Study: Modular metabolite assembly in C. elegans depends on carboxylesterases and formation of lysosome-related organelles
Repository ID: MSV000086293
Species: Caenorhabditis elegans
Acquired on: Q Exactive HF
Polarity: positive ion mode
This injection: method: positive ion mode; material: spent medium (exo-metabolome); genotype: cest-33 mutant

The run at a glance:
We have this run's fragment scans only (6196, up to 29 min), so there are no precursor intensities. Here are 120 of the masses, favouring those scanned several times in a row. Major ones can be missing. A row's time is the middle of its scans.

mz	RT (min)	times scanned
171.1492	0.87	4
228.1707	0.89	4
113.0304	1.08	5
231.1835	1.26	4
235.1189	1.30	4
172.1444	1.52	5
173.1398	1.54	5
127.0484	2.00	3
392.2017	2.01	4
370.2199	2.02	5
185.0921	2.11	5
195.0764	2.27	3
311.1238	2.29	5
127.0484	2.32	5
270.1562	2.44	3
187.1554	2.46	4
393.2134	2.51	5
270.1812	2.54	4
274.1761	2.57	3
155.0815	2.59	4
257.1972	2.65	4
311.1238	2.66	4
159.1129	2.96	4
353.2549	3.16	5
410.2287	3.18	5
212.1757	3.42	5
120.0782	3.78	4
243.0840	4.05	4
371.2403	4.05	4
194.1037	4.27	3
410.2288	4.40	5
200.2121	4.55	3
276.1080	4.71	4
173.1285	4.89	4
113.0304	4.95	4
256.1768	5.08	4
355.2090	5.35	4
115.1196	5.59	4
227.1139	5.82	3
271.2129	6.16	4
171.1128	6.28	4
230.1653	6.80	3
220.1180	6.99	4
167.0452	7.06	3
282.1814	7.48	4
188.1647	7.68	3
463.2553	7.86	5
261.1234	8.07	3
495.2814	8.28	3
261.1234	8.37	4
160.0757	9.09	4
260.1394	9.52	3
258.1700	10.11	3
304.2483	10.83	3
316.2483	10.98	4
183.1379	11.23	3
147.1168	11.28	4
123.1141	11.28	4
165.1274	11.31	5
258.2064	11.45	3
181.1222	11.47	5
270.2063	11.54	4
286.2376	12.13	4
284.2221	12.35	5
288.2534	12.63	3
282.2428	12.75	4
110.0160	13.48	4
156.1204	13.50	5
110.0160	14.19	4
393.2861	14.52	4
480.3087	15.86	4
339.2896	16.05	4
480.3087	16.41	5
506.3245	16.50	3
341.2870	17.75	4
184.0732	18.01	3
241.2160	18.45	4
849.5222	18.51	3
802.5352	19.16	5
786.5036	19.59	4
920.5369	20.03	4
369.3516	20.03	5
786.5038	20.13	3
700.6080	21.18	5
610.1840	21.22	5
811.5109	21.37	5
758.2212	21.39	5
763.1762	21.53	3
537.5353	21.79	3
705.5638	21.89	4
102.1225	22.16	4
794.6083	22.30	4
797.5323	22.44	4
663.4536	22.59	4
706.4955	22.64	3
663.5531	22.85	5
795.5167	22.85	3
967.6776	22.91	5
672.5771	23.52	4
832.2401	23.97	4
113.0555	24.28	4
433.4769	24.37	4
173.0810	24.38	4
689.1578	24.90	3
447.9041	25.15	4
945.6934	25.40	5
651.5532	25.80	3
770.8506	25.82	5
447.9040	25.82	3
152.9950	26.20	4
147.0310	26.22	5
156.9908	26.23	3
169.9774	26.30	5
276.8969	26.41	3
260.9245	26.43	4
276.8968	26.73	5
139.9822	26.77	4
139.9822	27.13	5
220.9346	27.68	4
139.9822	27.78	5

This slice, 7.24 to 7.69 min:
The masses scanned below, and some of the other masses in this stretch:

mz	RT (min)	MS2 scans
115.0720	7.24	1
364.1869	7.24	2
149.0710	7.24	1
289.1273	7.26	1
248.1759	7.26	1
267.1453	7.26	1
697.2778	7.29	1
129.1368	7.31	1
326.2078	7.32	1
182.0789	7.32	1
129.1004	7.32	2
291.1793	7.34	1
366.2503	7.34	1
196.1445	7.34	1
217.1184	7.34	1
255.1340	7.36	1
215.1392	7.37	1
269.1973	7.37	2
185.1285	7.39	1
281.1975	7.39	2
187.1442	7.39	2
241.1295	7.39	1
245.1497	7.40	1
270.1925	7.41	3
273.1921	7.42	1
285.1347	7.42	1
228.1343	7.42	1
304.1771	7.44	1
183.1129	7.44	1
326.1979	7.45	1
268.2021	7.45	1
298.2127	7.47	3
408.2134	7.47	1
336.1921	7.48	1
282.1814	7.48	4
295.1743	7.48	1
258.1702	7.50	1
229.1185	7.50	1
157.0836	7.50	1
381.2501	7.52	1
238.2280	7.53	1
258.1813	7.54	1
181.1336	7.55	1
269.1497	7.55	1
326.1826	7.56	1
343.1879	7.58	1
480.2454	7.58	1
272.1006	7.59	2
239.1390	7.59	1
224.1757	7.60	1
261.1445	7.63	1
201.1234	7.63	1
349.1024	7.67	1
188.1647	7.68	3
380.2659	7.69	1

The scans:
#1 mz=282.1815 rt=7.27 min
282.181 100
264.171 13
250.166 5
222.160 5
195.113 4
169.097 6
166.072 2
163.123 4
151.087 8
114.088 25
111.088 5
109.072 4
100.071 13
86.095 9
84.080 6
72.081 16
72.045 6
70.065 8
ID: Ion formula probably C14H24N3O3+. (p = 0.65).
Assigned peaks: m/z 282.181 C14H24N3O3+ precursor; m/z 264.171 C14H22N3O2+ loss of H2O; m/z 222.160 C12H20N3O+ loss of C2H4O2; m/z 195.113 C10H15N2O2+ loss of C4H9NO; m/z 169.097 C8H13N2O2+ loss of C6H11NO; m/z 163.123 C10H15N2+ loss of C4H9NO3; m/z 151.087 C8H11N2O+ loss of C6H13NO2; m/z 86.095 C5H12N+ loss of C9H12N2O3; m/z 84.080 C5H10N+ loss of C9H14N2O3; m/z 72.081 C4H10N+; m/z 72.045 C3H6NO+; m/z 70.065 C4H8N+

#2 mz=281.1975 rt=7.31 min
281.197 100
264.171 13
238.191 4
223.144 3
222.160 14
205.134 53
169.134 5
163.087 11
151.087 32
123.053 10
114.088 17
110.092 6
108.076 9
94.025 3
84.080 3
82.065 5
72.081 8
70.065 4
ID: Likely formula C14H24N4O2 ([M+H]+, ion C14H25N4O2+). (p = 0.74).
Assigned peaks: m/z 281.197 C14H25N4O2+ precursor; m/z 264.171 C14H22N3O2+ loss of NH3; m/z 238.191 C13H24N3O+ loss of HNCO; m/z 223.144 C12H19N2O2+ loss of C2H6N2; m/z 222.160 C12H20N3O+ loss of C2H5NO; m/z 205.134 C12H17N2O+ loss of C2H8N2O; m/z 169.134 C9H17N2O+ loss of C5H8N2O; m/z 163.087 C9H11N2O+ loss of C5H14N2O; m/z 151.087 C8H11N2O+ loss of C6H14N2O; m/z 84.080 C5H10N+ loss of C9H15N3O2; m/z 82.065 C5H8N+ loss of C9H17N3O2; m/z 72.081 C4H10N+; m/z 70.065 C4H8N+

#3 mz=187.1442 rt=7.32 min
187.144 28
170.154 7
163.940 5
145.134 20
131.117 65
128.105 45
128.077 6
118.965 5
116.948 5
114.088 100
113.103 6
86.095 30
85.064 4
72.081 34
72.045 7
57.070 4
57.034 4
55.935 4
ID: Composition C9H19N2O2+; not identified further. A better scan would help confirm this. (p = 0.98).
Assigned peaks: m/z 187.144 C9H19N2O2+ precursor; m/z 145.134 C7H17N2O+ loss of C2H2O; m/z 131.117 C6H15N2O+ loss of C3H4O; m/z 86.095 C5H12N+ loss of C4H7NO2; m/z 72.081 C4H10N+ loss of C5H9NO2; m/z 72.045 C3H6NO+ loss of C6H13NO; m/z 57.034 C3H5O+ loss of C6H14N2O

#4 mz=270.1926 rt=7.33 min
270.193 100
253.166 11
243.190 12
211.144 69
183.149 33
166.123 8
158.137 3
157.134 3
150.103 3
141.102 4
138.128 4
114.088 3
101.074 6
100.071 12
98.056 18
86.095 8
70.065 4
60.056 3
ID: Likely formula C12H23N5O2 ([M+H]+, ion C12H24N5O2+). (p = 0.97). Likely class: Carboxylic acids and derivatives.
Assigned peaks: m/z 270.193 C12H24N5O2+ precursor; m/z 211.144 C11H19N2O2+ loss of CH5N3; m/z 183.149 C10H19N2O+ loss of C2H5N3O; m/z 166.123 C10H16NO+ loss of C2H8N4O; m/z 150.103 C8H12N3+ loss of C4H12N2O2; m/z 141.102 C7H13N2O+ loss of C5H11N3O; m/z 138.128 C9H16N+ loss of C3H8N4O2; m/z 86.095 C5H12N+ loss of C7H12N4O2; m/z 70.065 C4H8N+
Possible structures for C12H23N5O2 [M+H]+ (probability): cyclo(L-Leu-Arg), CC(C)CC1NC(=O)C(CCCNC(=N)N)NC1=O (0.44); CCC(C)C1NC(=O)C(CCCNC(=N)N)NC1=O (in silico) (0.07); something else (0.49)

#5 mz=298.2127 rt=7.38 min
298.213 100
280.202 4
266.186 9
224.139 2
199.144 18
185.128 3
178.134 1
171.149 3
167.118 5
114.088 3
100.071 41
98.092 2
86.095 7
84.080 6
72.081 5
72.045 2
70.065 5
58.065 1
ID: Ion formula probably C15H28N3O3+. (p = 0.69).
Assigned peaks: m/z 298.213 C15H28N3O3+ precursor; m/z 266.186 C14H24N3O2+ loss of CH4O; m/z 199.144 C10H19N2O2+ loss of C5H9NO; m/z 185.128 C9H17N2O2+ loss of C6H11NO; m/z 171.149 C9H19N2O+ loss of C6H9NO2; m/z 167.118 C9H15N2O+ loss of C6H13NO2; m/z 86.095 C5H12N+; m/z 84.080 C5H10N+; m/z 72.081 C4H10N+; m/z 72.045 C3H6NO+; m/z 70.065 C4H8N+

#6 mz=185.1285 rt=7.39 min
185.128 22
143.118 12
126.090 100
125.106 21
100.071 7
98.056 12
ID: Ion formula probably C9H17N2O2+. A better scan would help confirm this. Some main peaks are unassigned, so the spectrum may be mixed.

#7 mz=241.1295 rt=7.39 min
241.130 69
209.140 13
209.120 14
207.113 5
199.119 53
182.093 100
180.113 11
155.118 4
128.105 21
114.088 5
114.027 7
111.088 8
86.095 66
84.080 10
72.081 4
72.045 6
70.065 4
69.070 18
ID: Ion formula probably C10H17N4O3+. (p = 0.57).
Assigned peaks: m/z 241.130 C10H17N4O3+ precursor; m/z 199.119 C8H15N4O2+ loss of C2H2O; m/z 182.093 C8H12N3O2+ loss of C2H5NO; m/z 180.113 C9H14N3O+ loss of CH3NO2; m/z 86.095 C5H12N+ loss of C5H5N3O3; m/z 84.080 C5H10N+ loss of C5H7N3O3; m/z 72.045 C3H6NO+ loss of C7H11N3O2; m/z 69.070 C5H9+ loss of C5H8N4O3

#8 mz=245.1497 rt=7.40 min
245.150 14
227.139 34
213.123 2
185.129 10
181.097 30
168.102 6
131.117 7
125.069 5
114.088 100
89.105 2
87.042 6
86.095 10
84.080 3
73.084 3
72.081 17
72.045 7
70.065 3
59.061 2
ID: Likely formula C11H20N2O4 ([M+H]+, ion C11H21N2O4+).

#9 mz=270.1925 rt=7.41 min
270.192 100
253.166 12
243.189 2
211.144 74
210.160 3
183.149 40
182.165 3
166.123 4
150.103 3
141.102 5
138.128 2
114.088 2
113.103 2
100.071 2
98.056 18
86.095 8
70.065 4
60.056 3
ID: Likely formula C12H23N5O2 ([M+H]+, ion C12H24N5O2+). (p = 0.99). Likely class: Carboxylic acids and derivatives.
Assigned peaks: m/z 270.192 C12H24N5O2+ precursor; m/z 253.166 C12H21N4O2+ loss of NH3; m/z 211.144 C11H19N2O2+ loss of CH5N3; m/z 210.160 C11H20N3O+ loss of CH4N2O; m/z 183.149 C10H19N2O+ loss of C2H5N3O; m/z 166.123 C10H16NO+ loss of C2H8N4O; m/z 141.102 C7H13N2O+ loss of C5H11N3O; m/z 86.095 C5H12N+ loss of C7H12N4O2; m/z 70.065 C4H8N+
Possible structures for C12H23N5O2 [M+H]+ (probability): cyclo(L-Leu-Arg), CC(C)CC1NC(=O)C(CCCNC(=N)N)NC1=O (0.44); CCC(C)C1NC(=O)C(CCCNC(=N)N)NC1=O (in silico) (0.07); something else (0.49)

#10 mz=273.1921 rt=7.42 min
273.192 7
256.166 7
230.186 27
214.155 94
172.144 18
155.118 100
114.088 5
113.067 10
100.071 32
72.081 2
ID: Ion formula probably C12H25N4O3+. (p = 0.79).
Assigned peaks: m/z 273.192 C12H25N4O3+ precursor; m/z 230.186 C11H24N3O2+ loss of HNCO; m/z 214.155 C10H20N3O2+ loss of C2H5NO; m/z 172.144 C8H18N3O+ loss of C4H7NO2; m/z 155.118 C8H15N2O+ loss of C4H10N2O2

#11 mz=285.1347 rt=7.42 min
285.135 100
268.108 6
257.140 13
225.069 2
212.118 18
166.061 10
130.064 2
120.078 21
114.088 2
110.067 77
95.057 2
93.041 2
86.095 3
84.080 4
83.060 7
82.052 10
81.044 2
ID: Composition C15H17N4O2+; not identified further. A better scan would help confirm this.

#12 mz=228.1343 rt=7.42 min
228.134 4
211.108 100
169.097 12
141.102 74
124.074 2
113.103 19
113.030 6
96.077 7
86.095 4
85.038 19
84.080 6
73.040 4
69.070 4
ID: Likely formula C10H17N3O3 ([M+H]+, ion C10H18N3O3+). (p = 0.90). Likely class: Carboxylic acids and derivatives.
Assigned peaks: m/z 228.134 C10H18N3O3+ precursor; m/z 211.108 C10H15N2O3+ loss of NH3; m/z 169.097 C8H13N2O2+ loss of C2H5NO; m/z 141.102 C7H13N2O+ loss of C3H5NO2; m/z 85.038 C3H5N2O+ loss of C7H13NO2; m/z 84.080 C5H10N+ loss of C5H8N2O3
Possible structures for C10H17N3O3 [M+H]+ (probability): Cordycedipeptide A, CCC(C)C1NC(=O)C(CC(N)=O)NC1=O (0.36); CC(C)CC1NC(=O)C(CC(N)=O)NC1=O (0.20); something else (0.44)

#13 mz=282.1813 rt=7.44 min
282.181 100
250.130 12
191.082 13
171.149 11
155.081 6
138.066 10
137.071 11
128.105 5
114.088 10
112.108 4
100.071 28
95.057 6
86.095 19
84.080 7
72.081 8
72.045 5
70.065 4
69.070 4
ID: Small ions: 155.081 C7H11N2O2+, 72.081 C4H10N+, 72.045 C3H6NO+, 70.065 C4H8N+, 69.070 C5H9+.

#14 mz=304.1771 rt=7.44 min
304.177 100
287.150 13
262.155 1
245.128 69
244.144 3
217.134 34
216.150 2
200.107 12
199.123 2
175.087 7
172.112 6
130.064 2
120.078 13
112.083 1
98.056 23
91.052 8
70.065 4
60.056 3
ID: [M+H]+ of C15H21N5O2; a weak lead is N=C(N)NCCCC1NC(=O)C(Cc2ccccc2)NC1=O or something close to it. (p = 0.52). Likely class: Carboxylic acids and derivatives.
Assigned peaks: m/z 304.177 C15H22N5O2+ precursor; m/z 245.128 C14H17N2O2+ loss of CH5N3; m/z 244.144 C14H18N3O+ loss of CH4N2O; m/z 217.134 C13H17N2O+ loss of C2H5N3O; m/z 200.107 C13H14NO+ loss of C2H8N4O; m/z 175.087 C10H11N2O+ loss of C5H11N3O; m/z 172.112 C12H14N+ loss of C3H8N4O2; m/z 70.065 C4H8N+
Possible structures for C15H21N5O2 [M+H]+ (probability): N=C(N)NCCCC1NC(=O)C(Cc2ccccc2)NC1=O (0.44); something else (0.56)

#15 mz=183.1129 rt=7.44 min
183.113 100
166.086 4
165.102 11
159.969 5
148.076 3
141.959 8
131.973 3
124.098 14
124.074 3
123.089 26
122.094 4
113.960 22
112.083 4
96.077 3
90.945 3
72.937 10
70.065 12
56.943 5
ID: Ion formula probably C9H15N2O2+. Possibly formed in the source.

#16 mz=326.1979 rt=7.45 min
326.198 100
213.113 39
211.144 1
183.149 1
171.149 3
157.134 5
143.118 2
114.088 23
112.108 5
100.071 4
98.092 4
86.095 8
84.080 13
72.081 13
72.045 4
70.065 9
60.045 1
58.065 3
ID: Small ions: 72.081 C4H10N+, 72.045 C3H6NO+, 70.065 C4H8N+.

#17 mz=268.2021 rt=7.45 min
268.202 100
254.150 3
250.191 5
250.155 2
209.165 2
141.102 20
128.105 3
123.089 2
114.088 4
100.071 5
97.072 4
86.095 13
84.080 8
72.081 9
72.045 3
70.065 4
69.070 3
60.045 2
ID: Ion formula probably C14H26N3O2+. (p = 0.81).
Assigned peaks: m/z 268.202 C14H26N3O2+ precursor; m/z 250.191 C14H24N3O+ loss of H2O; m/z 209.165 C12H21N2O+ loss of C2H5NO; m/z 141.102 C7H13N2O+ loss of C7H13NO; m/z 86.095 C5H12N+ loss of C9H14N2O2; m/z 84.080 C5H10N+ loss of C9H16N2O2; m/z 72.081 C4H10N+ loss of C10H16N2O2; m/z 72.045 C3H6NO+ loss of C11H20N2O; m/z 70.065 C4H8N+ loss of C10H18N2O2; m/z 69.070 C5H9+ loss of C9H17N3O2; m/z 60.045 C2H6NO+

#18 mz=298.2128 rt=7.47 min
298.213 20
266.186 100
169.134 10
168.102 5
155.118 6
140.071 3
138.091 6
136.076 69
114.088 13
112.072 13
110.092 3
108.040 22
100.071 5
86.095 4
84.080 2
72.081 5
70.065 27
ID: Precursor loses CH4O to 266.186. Small ions: 70.065 C4H8N+.

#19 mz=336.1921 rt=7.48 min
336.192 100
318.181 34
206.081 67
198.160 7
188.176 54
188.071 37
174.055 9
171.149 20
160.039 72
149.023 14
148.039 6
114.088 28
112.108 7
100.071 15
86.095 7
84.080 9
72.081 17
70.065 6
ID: Likely formula C17H25N3O4 ([M+H]+, ion C17H26N3O4+). (p = 0.97).
Assigned peaks: m/z 336.192 C17H26N3O4+ precursor; m/z 206.081 C11H12NO3+ loss of C6H14N2O; m/z 198.160 C10H20N3O+ loss of C7H6O3; m/z 188.176 C9H22N3O+ loss of C8H4O3; m/z 188.071 C11H10NO2+ loss of C6H16N2O2; m/z 174.055 C10H8NO2+ loss of C7H18N2O2; m/z 171.149 C9H19N2O+ loss of C8H7NO3; m/z 160.039 C9H6NO2+ loss of C8H20N2O2; m/z 149.023 C8H5O3+ loss of C9H21N3O; m/z 148.039 C8H6NO2+ loss of C9H20N2O2; m/z 86.095 C5H12N+; m/z 84.080 C5H10N+; m/z 72.081 C4H10N+; m/z 70.065 C4H8N+
Possible structures for C17H25N3O4 [M+H]+ (probability): CC(=O)NCCCCNCCCNC(=O)c1ccccc1C(=O)O (in silico) (0.20); something else (0.80)

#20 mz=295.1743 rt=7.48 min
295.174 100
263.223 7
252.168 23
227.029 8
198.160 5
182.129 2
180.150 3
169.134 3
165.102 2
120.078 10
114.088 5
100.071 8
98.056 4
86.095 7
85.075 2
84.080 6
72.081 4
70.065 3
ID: Ion formula probably C12H24N4NaO3+. This ion alone may not settle the call. (p = 0.78).
Assigned peaks: m/z 295.174 C12H24N4NaO3+ precursor; m/z 252.168 C11H23N3NaO2+ loss of HNCO; m/z 198.160 C10H20N3O+ loss of C2H4NNaO2; m/z 182.129 C9H16N3O+ loss of C3H8NNaO2; m/z 180.150 C10H18N3+ loss of C2H6NNaO3; m/z 169.134 C9H17N2O+ loss of C3H7N2NaO2; m/z 165.102 C9H13N2O+; m/z 120.078 C6H11NNa+ loss of C6H13N3O3; m/z 86.095 C5H12N+; m/z 85.075 C4H9N2+; m/z 84.080 C5H10N+; m/z 72.081 C4H10N+; m/z 70.065 C4H8N+

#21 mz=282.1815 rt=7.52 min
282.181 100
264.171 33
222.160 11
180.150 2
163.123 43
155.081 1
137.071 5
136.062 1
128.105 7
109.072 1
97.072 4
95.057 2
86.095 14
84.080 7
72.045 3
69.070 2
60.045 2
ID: Ion formula probably C14H24N3O3+. (p = 0.65).
Assigned peaks: m/z 282.181 C14H24N3O3+ precursor; m/z 264.171 C14H22N3O2+ loss of H2O; m/z 222.160 C12H20N3O+ loss of C2H4O2; m/z 180.150 C10H18N3+ loss of C4H6O3; m/z 163.123 C10H15N2+ loss of C4H9NO3; m/z 137.071 C7H9N2O+ loss of C7H15NO2; m/z 86.095 C5H12N+ loss of C9H12N2O3; m/z 84.080 C5H10N+ loss of C9H14N2O3; m/z 72.045 C3H6NO+; m/z 69.070 C5H9+; m/z 60.045 C2H6NO+

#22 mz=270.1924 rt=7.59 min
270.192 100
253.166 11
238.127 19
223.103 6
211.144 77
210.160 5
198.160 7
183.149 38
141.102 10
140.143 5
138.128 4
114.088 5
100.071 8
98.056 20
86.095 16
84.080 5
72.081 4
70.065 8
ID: Likely formula C12H23N5O2 ([M+H]+, ion C12H24N5O2+). (p = 0.96). Likely class: Carboxylic acids and derivatives.
Assigned peaks: m/z 270.192 C12H24N5O2+ precursor; m/z 253.166 C12H21N4O2+ loss of NH3; m/z 211.144 C11H19N2O2+ loss of CH5N3; m/z 210.160 C11H20N3O+ loss of CH4N2O; m/z 198.160 C10H20N3O+ loss of C2H4N2O; m/z 183.149 C10H19N2O+ loss of C2H5N3O; m/z 141.102 C7H13N2O+ loss of C5H11N3O; m/z 140.143 C9H18N+ loss of C3H6N4O2; m/z 138.128 C9H16N+ loss of C3H8N4O2; m/z 86.095 C5H12N+ loss of C7H12N4O2; m/z 84.080 C5H10N+ loss of C7H14N4O2; m/z 72.081 C4H10N+ loss of C8H14N4O2; m/z 70.065 C4H8N+
Possible structures for C12H23N5O2 [M+H]+ (probability): cyclo(L-Leu-Arg), CC(C)CC1NC(=O)C(CCCNC(=N)N)NC1=O (0.44); CCC(C)C1NC(=O)C(CCCNC(=N)N)NC1=O (in silico) (0.07); something else (0.49)

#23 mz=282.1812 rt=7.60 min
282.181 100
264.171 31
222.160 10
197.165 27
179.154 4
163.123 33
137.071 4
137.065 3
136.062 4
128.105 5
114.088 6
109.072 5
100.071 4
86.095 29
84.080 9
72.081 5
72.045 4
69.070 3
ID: Precursor loses H2O to 264.171, C2H4O2 to 222.160. Small ions: 72.081 C4H10N+, 72.045 C3H6NO+, 69.070 C5H9+.

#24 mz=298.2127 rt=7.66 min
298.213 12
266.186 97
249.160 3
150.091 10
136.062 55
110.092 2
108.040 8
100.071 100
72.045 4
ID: Ion formula probably C15H28N3O3+. This ion alone may not settle the call.

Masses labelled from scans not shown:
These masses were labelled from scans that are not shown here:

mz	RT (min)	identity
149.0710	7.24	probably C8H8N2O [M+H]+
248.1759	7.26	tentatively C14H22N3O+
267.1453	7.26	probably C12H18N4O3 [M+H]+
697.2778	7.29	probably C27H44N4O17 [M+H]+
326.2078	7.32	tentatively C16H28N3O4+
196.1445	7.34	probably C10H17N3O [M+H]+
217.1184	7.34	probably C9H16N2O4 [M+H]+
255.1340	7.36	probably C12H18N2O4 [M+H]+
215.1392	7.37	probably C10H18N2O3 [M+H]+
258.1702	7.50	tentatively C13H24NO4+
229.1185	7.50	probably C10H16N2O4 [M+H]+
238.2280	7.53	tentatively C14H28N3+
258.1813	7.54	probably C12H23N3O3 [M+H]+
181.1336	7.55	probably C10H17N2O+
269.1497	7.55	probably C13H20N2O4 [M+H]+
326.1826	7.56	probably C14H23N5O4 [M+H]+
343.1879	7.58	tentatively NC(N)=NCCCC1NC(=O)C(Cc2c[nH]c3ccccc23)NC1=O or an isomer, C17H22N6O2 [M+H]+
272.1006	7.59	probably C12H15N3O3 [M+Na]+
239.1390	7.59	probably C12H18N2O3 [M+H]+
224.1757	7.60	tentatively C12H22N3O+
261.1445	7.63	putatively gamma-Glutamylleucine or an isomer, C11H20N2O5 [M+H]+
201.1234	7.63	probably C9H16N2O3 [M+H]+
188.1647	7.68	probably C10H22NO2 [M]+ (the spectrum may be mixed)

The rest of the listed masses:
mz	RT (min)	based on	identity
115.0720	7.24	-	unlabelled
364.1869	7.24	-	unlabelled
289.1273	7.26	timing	probably [M+Na]+ of the molecule that gives 267.1453 (C12H18N4O3)
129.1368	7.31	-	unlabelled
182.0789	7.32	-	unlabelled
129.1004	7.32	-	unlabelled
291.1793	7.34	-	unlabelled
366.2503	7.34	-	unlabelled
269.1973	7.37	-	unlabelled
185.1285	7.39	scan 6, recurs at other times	tentatively C9H17N2O2+ (the spectrum may be mixed) (perhaps background, or a peak's tail)
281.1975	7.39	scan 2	probably C14H24N4O2 [M+H]+
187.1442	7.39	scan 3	probably C9H19N2O2+
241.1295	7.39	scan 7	tentatively C10H17N4O3+
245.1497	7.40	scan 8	probably C11H20N2O4 [M+H]+
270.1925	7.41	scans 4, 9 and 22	probably C12H23N5O2 [M+H]+
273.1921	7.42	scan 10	tentatively C12H25N4O3+
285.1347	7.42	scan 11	probably C15H17N4O2+
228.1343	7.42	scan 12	probably C10H17N3O3 [M+H]+
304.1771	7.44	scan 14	tentatively N=C(N)NCCCC1NC(=O)C(Cc2ccccc2)NC1=O or an isomer, C15H21N5O2 [M+H]+
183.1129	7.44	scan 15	tentatively C9H15N2O2+
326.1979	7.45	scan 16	unlabelled
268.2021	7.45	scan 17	tentatively C14H26N3O2+
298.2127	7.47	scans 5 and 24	tentatively C15H28N3O3+
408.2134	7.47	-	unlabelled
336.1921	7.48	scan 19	probably C17H25N3O4 [M+H]+
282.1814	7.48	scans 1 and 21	tentatively C14H24N3O3+
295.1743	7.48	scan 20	tentatively C12H24N4NaO3+
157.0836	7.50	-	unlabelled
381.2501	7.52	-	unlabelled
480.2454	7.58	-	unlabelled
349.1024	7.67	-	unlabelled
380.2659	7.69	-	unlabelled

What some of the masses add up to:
- At 7.26 min, 2 masses probably come from one molecule, C12H18N4O3: 267.1453 [M+H]+ and 289.1273 [M+Na]+.